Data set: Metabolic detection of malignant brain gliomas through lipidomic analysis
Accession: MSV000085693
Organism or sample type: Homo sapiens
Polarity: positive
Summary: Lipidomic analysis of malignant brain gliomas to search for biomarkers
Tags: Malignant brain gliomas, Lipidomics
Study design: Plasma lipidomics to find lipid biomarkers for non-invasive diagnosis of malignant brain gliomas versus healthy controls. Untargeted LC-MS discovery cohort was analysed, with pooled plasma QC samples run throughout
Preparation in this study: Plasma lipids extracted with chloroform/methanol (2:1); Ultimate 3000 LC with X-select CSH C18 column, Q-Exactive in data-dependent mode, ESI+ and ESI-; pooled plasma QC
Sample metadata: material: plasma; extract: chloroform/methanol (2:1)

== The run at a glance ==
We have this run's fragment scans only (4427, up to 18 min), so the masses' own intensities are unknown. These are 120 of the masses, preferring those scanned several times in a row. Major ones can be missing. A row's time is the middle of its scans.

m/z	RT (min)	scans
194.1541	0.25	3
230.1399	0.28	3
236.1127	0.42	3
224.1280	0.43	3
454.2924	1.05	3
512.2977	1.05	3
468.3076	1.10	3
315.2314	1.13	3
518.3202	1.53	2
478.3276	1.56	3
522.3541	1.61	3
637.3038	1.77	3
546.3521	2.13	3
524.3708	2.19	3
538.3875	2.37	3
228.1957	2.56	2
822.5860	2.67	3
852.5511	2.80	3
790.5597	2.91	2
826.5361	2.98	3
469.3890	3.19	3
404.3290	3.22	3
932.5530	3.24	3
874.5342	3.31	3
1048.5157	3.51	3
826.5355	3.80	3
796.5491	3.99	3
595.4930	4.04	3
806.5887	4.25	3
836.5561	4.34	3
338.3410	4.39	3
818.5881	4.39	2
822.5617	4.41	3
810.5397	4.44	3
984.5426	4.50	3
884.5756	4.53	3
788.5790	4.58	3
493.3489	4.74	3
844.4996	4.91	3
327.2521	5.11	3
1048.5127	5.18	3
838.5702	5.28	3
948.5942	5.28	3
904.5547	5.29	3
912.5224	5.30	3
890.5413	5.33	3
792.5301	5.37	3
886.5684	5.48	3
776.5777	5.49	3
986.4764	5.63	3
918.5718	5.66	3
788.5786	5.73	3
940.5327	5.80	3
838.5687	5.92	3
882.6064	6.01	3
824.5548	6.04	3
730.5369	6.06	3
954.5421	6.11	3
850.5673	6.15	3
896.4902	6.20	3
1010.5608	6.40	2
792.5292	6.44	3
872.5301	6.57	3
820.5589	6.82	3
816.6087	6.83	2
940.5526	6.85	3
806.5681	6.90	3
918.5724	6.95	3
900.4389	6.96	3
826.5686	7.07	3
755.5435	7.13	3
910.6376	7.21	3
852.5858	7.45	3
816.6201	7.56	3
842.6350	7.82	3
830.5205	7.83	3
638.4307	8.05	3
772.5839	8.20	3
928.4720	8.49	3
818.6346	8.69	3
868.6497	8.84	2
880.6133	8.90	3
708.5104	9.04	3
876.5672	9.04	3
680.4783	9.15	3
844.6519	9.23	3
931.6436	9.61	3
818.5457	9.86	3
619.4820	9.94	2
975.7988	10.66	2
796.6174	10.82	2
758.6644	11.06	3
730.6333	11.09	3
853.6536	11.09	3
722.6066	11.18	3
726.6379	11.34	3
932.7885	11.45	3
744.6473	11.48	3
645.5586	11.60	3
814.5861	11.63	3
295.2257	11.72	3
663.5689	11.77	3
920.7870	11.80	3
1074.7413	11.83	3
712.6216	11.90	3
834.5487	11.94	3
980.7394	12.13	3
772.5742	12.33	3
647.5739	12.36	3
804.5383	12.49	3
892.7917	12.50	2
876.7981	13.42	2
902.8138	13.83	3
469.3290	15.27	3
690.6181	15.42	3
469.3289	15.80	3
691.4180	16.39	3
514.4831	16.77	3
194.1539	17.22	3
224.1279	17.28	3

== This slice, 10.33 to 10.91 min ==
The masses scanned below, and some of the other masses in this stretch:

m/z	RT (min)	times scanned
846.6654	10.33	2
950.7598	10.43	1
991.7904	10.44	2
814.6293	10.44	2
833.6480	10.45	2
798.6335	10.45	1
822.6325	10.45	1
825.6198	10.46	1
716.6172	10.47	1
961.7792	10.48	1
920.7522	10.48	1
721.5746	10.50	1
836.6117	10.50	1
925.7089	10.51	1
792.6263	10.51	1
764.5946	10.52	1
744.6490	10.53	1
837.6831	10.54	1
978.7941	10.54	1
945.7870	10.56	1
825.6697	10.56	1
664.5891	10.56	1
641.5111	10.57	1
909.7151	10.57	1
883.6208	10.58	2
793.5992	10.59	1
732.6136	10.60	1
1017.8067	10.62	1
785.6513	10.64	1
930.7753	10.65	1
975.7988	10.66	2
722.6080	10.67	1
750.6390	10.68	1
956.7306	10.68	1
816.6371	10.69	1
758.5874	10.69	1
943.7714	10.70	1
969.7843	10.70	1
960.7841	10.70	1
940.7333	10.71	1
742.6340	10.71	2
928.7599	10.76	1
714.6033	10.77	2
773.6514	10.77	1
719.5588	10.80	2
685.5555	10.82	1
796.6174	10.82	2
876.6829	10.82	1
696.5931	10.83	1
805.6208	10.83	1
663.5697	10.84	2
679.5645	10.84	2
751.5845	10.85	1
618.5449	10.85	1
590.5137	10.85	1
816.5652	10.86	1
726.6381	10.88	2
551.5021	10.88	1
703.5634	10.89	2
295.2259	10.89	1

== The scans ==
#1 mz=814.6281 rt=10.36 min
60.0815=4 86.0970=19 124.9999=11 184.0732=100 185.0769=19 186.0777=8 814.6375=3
phosphatidylcholine; PC 38:2; C46H88NO8P; [M+H]+. Sum composition; the individual chains are not resolved.
Peaks:
- 814.6375: C46H89NO8P+ precursor
- 124.9999: C2H6O4P+
- 86.0970: C5H12N+

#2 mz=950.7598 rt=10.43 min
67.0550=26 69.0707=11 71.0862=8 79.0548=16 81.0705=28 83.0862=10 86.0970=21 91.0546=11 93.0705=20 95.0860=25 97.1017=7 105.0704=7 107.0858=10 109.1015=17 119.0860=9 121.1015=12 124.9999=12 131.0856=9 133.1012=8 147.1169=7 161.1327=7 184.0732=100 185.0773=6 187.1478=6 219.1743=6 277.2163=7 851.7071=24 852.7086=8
Fragments with one fitting formula: 161.1327 C12H17+, 147.1169 C11H15+, 133.1012 C10H13+, 131.0856 C10H11+, 121.1015 C9H13+, 119.0860 C9H11+, 109.1015 C8H13+, 107.0858 C8H11+, 105.0704 C8H9+, 97.1017 C7H13+, 95.0860 C7H11+, 93.0705 C7H9+, 91.0546 C7H7+, 86.0970 C5H12N+, 83.0862 C6H11+, 81.0705 C6H9+, 79.0548 C6H7+, 71.0862 C5H11+, 69.0707 C5H9+, 67.0550 C5H7+.

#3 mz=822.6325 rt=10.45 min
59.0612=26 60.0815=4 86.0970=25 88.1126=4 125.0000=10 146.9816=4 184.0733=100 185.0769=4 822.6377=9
Probably PC O-40:5, C48H88NO7P, as [M+H]+. (p = 0.87).
Peaks:
- 822.6377: C48H89NO7P+ precursor
- 125.0000: C2H6O4P+
- 86.0970: C5H12N+

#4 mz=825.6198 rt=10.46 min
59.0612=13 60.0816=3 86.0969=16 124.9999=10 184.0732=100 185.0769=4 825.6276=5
Tentative composition C47H87NO8P+.

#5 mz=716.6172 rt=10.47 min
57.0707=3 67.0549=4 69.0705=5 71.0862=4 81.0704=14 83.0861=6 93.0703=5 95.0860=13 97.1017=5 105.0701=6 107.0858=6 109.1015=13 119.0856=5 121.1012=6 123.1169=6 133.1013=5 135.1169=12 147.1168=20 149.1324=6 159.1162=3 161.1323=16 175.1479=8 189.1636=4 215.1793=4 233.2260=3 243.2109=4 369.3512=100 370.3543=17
Tentative formulas, best first: C45H82NO5+, score 0.66. Top candidate: [M+NH4]+ of C45H78O5. Assuming C45H82NO5+: assigned ions: 369.3512 C27H45+, 215.1793 C16H23+, 189.1636 C14H21+, 175.1479 C13H19+, 161.1323 C12H17+, 149.1324 C11H17+, 147.1168 C11H15+, 135.1169 C10H15+, 133.1013 C10H13+, 123.1169 C9H15+, 121.1012 C9H13+, 119.0856 C9H11+, 109.1015 C8H13+, 107.0858 C8H11+, 105.0701 C8H9+, 97.1017 C7H13+, 95.0860 C7H11+, 93.0703 C7H9+, 83.0861 C6H11+, 81.0704 C6H9+, 71.0862 C5H11+, 69.0705 C5H9+, 67.0549 C5H7+.

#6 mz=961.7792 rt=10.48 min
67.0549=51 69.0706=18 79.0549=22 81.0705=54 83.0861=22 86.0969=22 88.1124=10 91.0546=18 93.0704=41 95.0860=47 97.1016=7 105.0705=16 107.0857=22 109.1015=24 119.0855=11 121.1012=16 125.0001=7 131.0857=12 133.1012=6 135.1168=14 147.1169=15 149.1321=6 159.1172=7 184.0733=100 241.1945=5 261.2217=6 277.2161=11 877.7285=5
Fragments with one fitting formula: 159.1172 C12H15+, 147.1169 C11H15+, 135.1168 C10H15+, 133.1012 C10H13+, 131.0857 C10H11+, 121.1012 C9H13+, 119.0855 C9H11+, 109.1015 C8H13+, 107.0857 C8H11+, 105.0705 C8H9+, 97.1016 C7H13+, 95.0860 C7H11+, 93.0704 C7H9+, 91.0546 C7H7+, 88.1124 C5H14N+, 86.0969 C5H12N+, 83.0861 C6H11+, 81.0705 C6H9+, 79.0549 C6H7+, 69.0706 C5H9+, 67.0549 C5H7+.

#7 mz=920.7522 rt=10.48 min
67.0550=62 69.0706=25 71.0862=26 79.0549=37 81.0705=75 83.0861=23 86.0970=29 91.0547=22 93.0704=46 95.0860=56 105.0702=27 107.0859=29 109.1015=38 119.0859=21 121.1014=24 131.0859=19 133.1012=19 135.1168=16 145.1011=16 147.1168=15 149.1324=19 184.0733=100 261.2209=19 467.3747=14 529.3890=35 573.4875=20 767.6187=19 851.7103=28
Fragments with one fitting formula: 149.1324 C11H17+, 147.1168 C11H15+, 145.1011 C11H13+, 135.1168 C10H15+, 133.1012 C10H13+, 131.0859 C10H11+, 121.1014 C9H13+, 119.0859 C9H11+, 109.1015 C8H13+, 107.0859 C8H11+, 105.0702 C8H9+, 95.0860 C7H11+, 93.0704 C7H9+, 91.0547 C7H7+, 86.0970 C5H12N+, 83.0861 C6H11+, 81.0705 C6H9+, 79.0549 C6H7+, 71.0862 C5H11+, 69.0706 C5H9+, 67.0550 C5H7+.

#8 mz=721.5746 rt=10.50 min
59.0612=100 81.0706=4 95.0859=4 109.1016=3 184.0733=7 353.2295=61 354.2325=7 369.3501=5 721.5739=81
Tentative composition C47H77O5+. Another ion of the same compound would help confirm this.

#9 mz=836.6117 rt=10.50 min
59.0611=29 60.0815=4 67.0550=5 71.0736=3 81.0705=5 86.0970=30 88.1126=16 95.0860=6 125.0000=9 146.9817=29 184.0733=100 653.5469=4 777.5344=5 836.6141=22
Comes out with scan 1, and the two masses fit one molecule, C46H88NO8P, as [M+H]+ there and [M+Na]+ here. The ion is then C46H88NNaO8P+.
Peaks:
- 836.6141: C46H88NNaO8P+ precursor
- 146.9817: C2H5NaO4P+
- 95.0860: C7H11+
- 88.1126: C5H14N+
- 86.0970: C5H12N+
- 81.0705: C6H9+
- 67.0550: C5H7+
- 60.0815: C3H10N+

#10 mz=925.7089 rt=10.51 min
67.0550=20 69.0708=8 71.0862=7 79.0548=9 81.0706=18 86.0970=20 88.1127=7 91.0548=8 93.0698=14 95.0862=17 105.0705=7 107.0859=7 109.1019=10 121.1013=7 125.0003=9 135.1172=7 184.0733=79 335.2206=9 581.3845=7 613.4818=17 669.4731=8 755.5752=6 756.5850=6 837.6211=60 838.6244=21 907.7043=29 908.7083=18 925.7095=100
Losses from the precursor: H2O to 907.7043. Fragments with one fitting formula: 135.1172 C10H15+, 121.1013 C9H13+, 109.1019 C8H13+, 107.0859 C8H11+, 105.0705 C8H9+, 95.0862 C7H11+, 93.0698 C7H9+, 91.0548 C7H7+, 88.1127 C5H14N+, 86.0970 C5H12N+, 81.0706 C6H9+, 79.0548 C6H7+, 71.0862 C5H11+, 69.0708 C5H9+, 67.0550 C5H7+.

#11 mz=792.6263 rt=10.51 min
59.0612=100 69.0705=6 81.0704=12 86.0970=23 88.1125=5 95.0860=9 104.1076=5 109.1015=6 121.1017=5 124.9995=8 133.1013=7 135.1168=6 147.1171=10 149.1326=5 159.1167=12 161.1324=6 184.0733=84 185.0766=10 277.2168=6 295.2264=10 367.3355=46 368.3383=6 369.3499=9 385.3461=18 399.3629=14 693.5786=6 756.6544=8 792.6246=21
Fragments with one fitting formula: 161.1324 C12H17+, 159.1167 C12H15+, 149.1326 C11H17+, 147.1171 C11H15+, 135.1168 C10H15+, 133.1013 C10H13+, 121.1017 C9H13+, 109.1015 C8H13+, 95.0860 C7H11+, 88.1125 C5H14N+, 86.0970 C5H12N+, 81.0704 C6H9+, 69.0705 C5H9+, 59.0612 C2H7N2+.

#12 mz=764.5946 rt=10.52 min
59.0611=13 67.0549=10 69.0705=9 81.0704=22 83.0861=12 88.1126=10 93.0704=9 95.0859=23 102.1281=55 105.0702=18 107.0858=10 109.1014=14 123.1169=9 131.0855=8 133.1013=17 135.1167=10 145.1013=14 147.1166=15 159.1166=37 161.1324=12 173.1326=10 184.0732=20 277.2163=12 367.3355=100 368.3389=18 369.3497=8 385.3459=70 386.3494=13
Tentative composition C47H83KNO4+. Another ion of the same compound would help confirm this. (p = 0.66).
Peaks:
- 385.3459: C27H45O+
- 367.3355: C27H43+
- 277.2163: C18H29O2+
- 173.1326: C13H17+
- 161.1324: C12H17+
- 159.1166: C12H15+
- 147.1166: C11H15+
- 145.1013: C11H13+
- 135.1167: C10H15+
- 133.1013: C10H13+
- 131.0855: C10H11+
- 123.1169: C9H15+
- 109.1014: C8H13+
- 107.0858: C8H11+
- 105.0702: C8H9+
- 102.1281: C6H16N+
- 95.0859: C7H11+
- 93.0704: C7H9+
- 88.1126: C5H14N+
- 83.0861: C6H11+
- 81.0704: C6H9+
- 69.0705: C5H9+
- 67.0549: C5H7+

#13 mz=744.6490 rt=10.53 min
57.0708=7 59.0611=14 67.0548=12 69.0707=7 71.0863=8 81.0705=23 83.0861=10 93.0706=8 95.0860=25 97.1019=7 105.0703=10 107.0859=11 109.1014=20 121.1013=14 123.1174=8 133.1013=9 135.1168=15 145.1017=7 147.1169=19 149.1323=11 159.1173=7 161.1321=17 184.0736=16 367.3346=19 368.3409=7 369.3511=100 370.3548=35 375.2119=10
Tentatively the lipid CE 20:1;O3 (C47H82O5, [M+NH4]+). (p = 0.59).
Peaks:
- 369.3511: C27H45+
- 367.3346: C27H43+
- 161.1321: C12H17+
- 159.1173: C12H15+
- 149.1323: C11H17+
- 147.1169: C11H15+
- 145.1017: C11H13+
- 135.1168: C10H15+
- 133.1013: C10H13+
- 123.1174: C9H15+
- 121.1013: C9H13+
- 109.1014: C8H13+
- 107.0859: C8H11+
- 105.0703: C8H9+
- 97.1019: C7H13+
- 95.0860: C7H11+
- 93.0706: C7H9+
- 83.0861: C6H11+
- 81.0705: C6H9+
- 71.0863: C5H11+
- 69.0707: C5H9+
- 67.0548: C5H7+
- 57.0708: C4H9+

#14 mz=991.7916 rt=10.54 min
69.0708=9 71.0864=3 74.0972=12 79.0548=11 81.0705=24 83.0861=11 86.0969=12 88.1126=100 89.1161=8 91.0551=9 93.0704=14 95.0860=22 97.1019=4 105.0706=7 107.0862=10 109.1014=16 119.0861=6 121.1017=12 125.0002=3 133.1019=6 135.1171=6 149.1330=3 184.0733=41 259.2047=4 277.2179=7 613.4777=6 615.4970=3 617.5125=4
Fragments with one fitting formula: 135.1171 C10H15+, 133.1019 C10H13+, 121.1017 C9H13+, 119.0861 C9H11+, 109.1014 C8H13+, 107.0862 C8H11+, 105.0706 C8H9+, 95.0860 C7H11+, 93.0704 C7H9+, 91.0551 C7H7+, 88.1126 C5H14N+, 86.0969 C5H12N+, 83.0861 C6H11+, 81.0705 C6H9+, 79.0548 C6H7+, 74.0972 C4H12N+, 69.0708 C5H9+.

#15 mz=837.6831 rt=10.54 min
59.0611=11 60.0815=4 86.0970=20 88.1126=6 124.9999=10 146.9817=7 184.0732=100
Fragments with one fitting formula: 88.1126 C5H14N+, 86.0970 C5H12N+, 59.0611 C2H7N2+.

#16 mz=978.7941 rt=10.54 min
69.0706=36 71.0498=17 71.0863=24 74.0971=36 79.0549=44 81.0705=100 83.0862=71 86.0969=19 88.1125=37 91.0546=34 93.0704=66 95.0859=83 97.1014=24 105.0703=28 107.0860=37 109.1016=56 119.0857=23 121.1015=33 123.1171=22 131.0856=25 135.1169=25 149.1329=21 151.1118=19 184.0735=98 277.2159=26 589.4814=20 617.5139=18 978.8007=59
Fragments with one fitting formula: 149.1329 C11H17+, 135.1169 C10H15+, 131.0856 C10H11+, 123.1171 C9H15+, 121.1015 C9H13+, 119.0857 C9H11+, 109.1016 C8H13+, 107.0860 C8H11+, 105.0703 C8H9+, 97.1014 C7H13+, 95.0859 C7H11+, 93.0704 C7H9+, 91.0546 C7H7+, 88.1125 C5H14N+, 86.0969 C5H12N+, 83.0862 C6H11+, 81.0705 C6H9+, 79.0549 C6H7+, 74.0971 C4H12N+, 71.0863 C5H11+, 71.0498 C4H7O+, 69.0706 C5H9+.

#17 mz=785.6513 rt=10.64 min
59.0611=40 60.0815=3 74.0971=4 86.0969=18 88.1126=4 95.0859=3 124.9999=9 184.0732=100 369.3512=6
Level 3: SM 40:2;O2 | C45H89N2O6P | [M+H]+. Only the total of carbons and double bonds is known.
Peaks:
- 124.9999: C2H6O4P+
- 88.1126: C5H14N+
- 86.0969: C5H12N+
- 59.0611: C2H7N2+

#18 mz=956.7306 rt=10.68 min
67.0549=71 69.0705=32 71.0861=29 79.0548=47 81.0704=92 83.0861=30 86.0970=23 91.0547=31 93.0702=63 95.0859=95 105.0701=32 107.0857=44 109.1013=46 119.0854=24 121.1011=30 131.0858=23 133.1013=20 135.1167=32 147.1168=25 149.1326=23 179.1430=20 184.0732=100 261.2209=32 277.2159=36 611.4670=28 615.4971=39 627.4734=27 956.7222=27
Fragments with one fitting formula: 149.1326 C11H17+, 147.1168 C11H15+, 135.1167 C10H15+, 133.1013 C10H13+, 131.0858 C10H11+, 121.1011 C9H13+, 119.0854 C9H11+, 109.1013 C8H13+, 107.0857 C8H11+, 105.0701 C8H9+, 95.0859 C7H11+, 93.0702 C7H9+, 91.0547 C7H7+, 86.0970 C5H12N+, 83.0861 C6H11+, 81.0704 C6H9+, 79.0548 C6H7+, 71.0861 C5H11+, 69.0705 C5H9+, 67.0549 C5H7+.

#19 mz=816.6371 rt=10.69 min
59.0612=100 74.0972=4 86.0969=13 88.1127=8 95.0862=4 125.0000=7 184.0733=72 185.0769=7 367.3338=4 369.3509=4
Tentative composition C46H89NO8P+. What was isolated is the M+2 isotope of that ion.

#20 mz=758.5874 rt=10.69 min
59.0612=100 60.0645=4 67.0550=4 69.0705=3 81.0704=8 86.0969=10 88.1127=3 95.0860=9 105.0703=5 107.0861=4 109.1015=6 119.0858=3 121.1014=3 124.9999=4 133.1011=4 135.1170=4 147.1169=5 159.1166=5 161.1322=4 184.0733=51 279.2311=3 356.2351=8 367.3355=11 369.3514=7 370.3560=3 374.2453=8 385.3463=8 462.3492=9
Fragments with one fitting formula: 147.1169 C11H15+, 109.1015 C8H13+, 95.0860 C7H11+, 86.0969 C5H12N+, 81.0704 C6H9+, 59.0612 C2H7N2+.

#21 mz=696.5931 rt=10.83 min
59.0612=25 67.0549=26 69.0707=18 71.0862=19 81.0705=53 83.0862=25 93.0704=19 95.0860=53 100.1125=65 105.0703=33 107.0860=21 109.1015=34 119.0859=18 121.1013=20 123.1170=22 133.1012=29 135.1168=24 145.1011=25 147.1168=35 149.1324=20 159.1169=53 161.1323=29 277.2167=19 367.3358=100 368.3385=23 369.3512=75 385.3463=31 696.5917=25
Composition C45H78NO4+; not identified further. This scan alone may not settle the call. (p = 0.96).
Peaks:
- 696.5917: C45H78NO4+ precursor
- 385.3463: C27H45O+
- 369.3512: C27H45+
- 367.3358: C27H43+
- 277.2167: C18H29O2+
- 161.1323: C12H17+
- 159.1169: C12H15+
- 149.1324: C11H17+
- 147.1168: C11H15+
- 145.1011: C11H13+
- 135.1168: C10H15+
- 133.1012: C10H13+
- 123.1170: C9H15+
- 121.1013: C9H13+
- 119.0859: C9H11+
- 109.1015: C8H13+
- 107.0860: C8H11+
- 105.0703: C8H9+
- 95.0860: C7H11+
- 93.0704: C7H9+
- 83.0862: C6H11+
- 81.0705: C6H9+
- 71.0862: C5H11+
- 69.0707: C5H9+
- 67.0549: C5H7+

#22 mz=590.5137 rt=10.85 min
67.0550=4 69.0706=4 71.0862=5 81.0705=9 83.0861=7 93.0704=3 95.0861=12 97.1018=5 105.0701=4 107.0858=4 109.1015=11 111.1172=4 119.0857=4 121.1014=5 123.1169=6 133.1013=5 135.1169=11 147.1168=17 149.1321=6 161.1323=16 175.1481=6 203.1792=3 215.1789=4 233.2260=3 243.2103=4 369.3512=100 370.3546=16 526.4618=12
Tentative formulas, best first: C37H68NO4+, score 0.84. Top candidate: [M+NH4]+ of C37H64O4. Assuming C37H68NO4+: fragments: 526.4618 C35H60NO2+, 369.3512 C27H45+, 243.2103 C18H27+, 215.1789 C16H23+, 175.1481 C13H19+, 161.1323 C12H17+, 149.1321 C11H17+, 147.1168 C11H15+, 135.1169 C10H15+, 133.1013 C10H13+, 123.1169 C9H15+, 121.1014 C9H13+, 109.1015 C8H13+, 107.0858 C8H11+, 97.1018 C7H13+, 95.0861 C7H11+, 83.0861 C6H11+, 81.0705 C6H9+, 71.0862 C5H11+.

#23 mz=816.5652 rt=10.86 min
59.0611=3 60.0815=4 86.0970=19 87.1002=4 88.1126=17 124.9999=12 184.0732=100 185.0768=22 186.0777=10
Probably PC 36:3;O2, C44H82NO10P, as [M+H]+. (p = 0.79).
Peaks:
- 124.9999: C2H6O4P+
- 88.1126: C5H14N+
- 86.0970: C5H12N+
- 60.0815: C3H10N+

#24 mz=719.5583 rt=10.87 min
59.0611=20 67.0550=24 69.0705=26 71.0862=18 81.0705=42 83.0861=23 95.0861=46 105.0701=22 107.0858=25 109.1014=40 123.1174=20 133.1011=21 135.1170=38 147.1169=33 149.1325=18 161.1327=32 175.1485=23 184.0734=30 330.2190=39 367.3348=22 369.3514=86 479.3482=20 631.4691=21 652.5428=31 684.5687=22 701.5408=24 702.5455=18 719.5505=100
Fragments with one fitting formula: 161.1327 C12H17+, 149.1325 C11H17+, 147.1169 C11H15+, 135.1170 C10H15+, 133.1011 C10H13+, 123.1174 C9H15+, 109.1014 C8H13+, 107.0858 C8H11+, 105.0701 C8H9+, 95.0861 C7H11+, 83.0861 C6H11+, 81.0705 C6H9+, 71.0862 C5H11+, 69.0705 C5H9+, 67.0550 C5H7+, 59.0611 C2H7N2+.

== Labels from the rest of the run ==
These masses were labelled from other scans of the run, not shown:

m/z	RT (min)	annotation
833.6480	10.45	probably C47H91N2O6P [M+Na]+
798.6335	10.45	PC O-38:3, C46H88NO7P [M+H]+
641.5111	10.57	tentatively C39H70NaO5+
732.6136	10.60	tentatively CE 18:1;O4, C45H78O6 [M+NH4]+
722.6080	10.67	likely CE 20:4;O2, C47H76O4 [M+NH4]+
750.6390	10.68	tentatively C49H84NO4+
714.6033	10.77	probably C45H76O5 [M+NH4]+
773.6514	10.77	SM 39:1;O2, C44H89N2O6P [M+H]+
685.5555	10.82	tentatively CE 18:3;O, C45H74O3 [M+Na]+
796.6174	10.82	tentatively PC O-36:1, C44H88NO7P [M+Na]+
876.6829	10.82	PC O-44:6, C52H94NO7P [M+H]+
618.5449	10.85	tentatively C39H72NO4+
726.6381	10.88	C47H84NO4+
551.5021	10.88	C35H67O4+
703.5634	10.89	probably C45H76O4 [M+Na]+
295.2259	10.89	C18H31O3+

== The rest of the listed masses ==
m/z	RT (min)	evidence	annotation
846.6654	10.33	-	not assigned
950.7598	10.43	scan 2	not assigned
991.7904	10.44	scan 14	not assigned
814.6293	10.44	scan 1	PC 38:2, C46H88NO8P [M+H]+
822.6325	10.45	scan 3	likely PC O-40:5, C48H88NO7P [M+H]+
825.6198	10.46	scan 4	perhaps an isotope peak of C47H87NO8P+
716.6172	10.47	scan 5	not assigned
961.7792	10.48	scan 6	not assigned
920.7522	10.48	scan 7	not assigned
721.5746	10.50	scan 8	tentatively C47H77O5+
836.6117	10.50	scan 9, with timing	probably [M+Na]+ of the molecule that gives 814.6293 (PC 38:2)
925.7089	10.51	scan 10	not assigned
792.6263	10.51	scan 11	not assigned
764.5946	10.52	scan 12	tentatively C47H83KNO4+
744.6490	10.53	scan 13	tentatively CE 20:1;O3, C47H82O5 [M+NH4]+
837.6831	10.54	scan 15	not assigned
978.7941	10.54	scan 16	not assigned
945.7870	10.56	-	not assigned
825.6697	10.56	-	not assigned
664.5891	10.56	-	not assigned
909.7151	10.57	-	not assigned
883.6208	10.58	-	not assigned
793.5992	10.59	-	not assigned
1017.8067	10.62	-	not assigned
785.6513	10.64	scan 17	SM 40:2;O2, C45H89N2O6P [M+H]+
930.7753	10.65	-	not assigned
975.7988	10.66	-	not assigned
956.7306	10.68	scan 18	not assigned
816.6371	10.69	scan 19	perhaps an isotope peak of C46H89NO8P+
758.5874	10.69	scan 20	not assigned
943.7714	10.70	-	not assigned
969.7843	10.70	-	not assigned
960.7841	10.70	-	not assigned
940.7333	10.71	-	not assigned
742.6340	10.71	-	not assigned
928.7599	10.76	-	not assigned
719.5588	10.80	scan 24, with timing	probably [M+Na]+ of the molecule that gives 714.6033 (C45H76O5)
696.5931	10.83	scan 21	probably C45H78NO4+
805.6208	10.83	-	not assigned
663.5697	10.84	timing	probably [M+H]+ of the molecule that gives 685.5555 (tentatively CE 18:3;O)
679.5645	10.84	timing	probably [M+H-H2O]+ of the molecule that gives 714.6033 (C45H76O5)
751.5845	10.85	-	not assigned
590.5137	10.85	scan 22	not assigned
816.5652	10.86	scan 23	likely PC 36:3;O2, C44H82NO10P [M+H]+

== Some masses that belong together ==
- At 10.44 min, 2 masses probably come from one molecule, PC 38:2 (C46H88NO8P): 814.6293 [M+H]+ and 836.6117 [M+Na]+.
- At 10.77 min, 3 masses probably come from one molecule, C45H76O5: 714.6033 [M+NH4]+, 719.5588 [M+Na]+ and 679.5645 [M+H-H2O]+.
- At 10.82 min, 2 masses probably come from one molecule, tentatively CE 18:3;O (C45H74O3): 685.5555 [M+Na]+ and 663.5697 [M+H]+.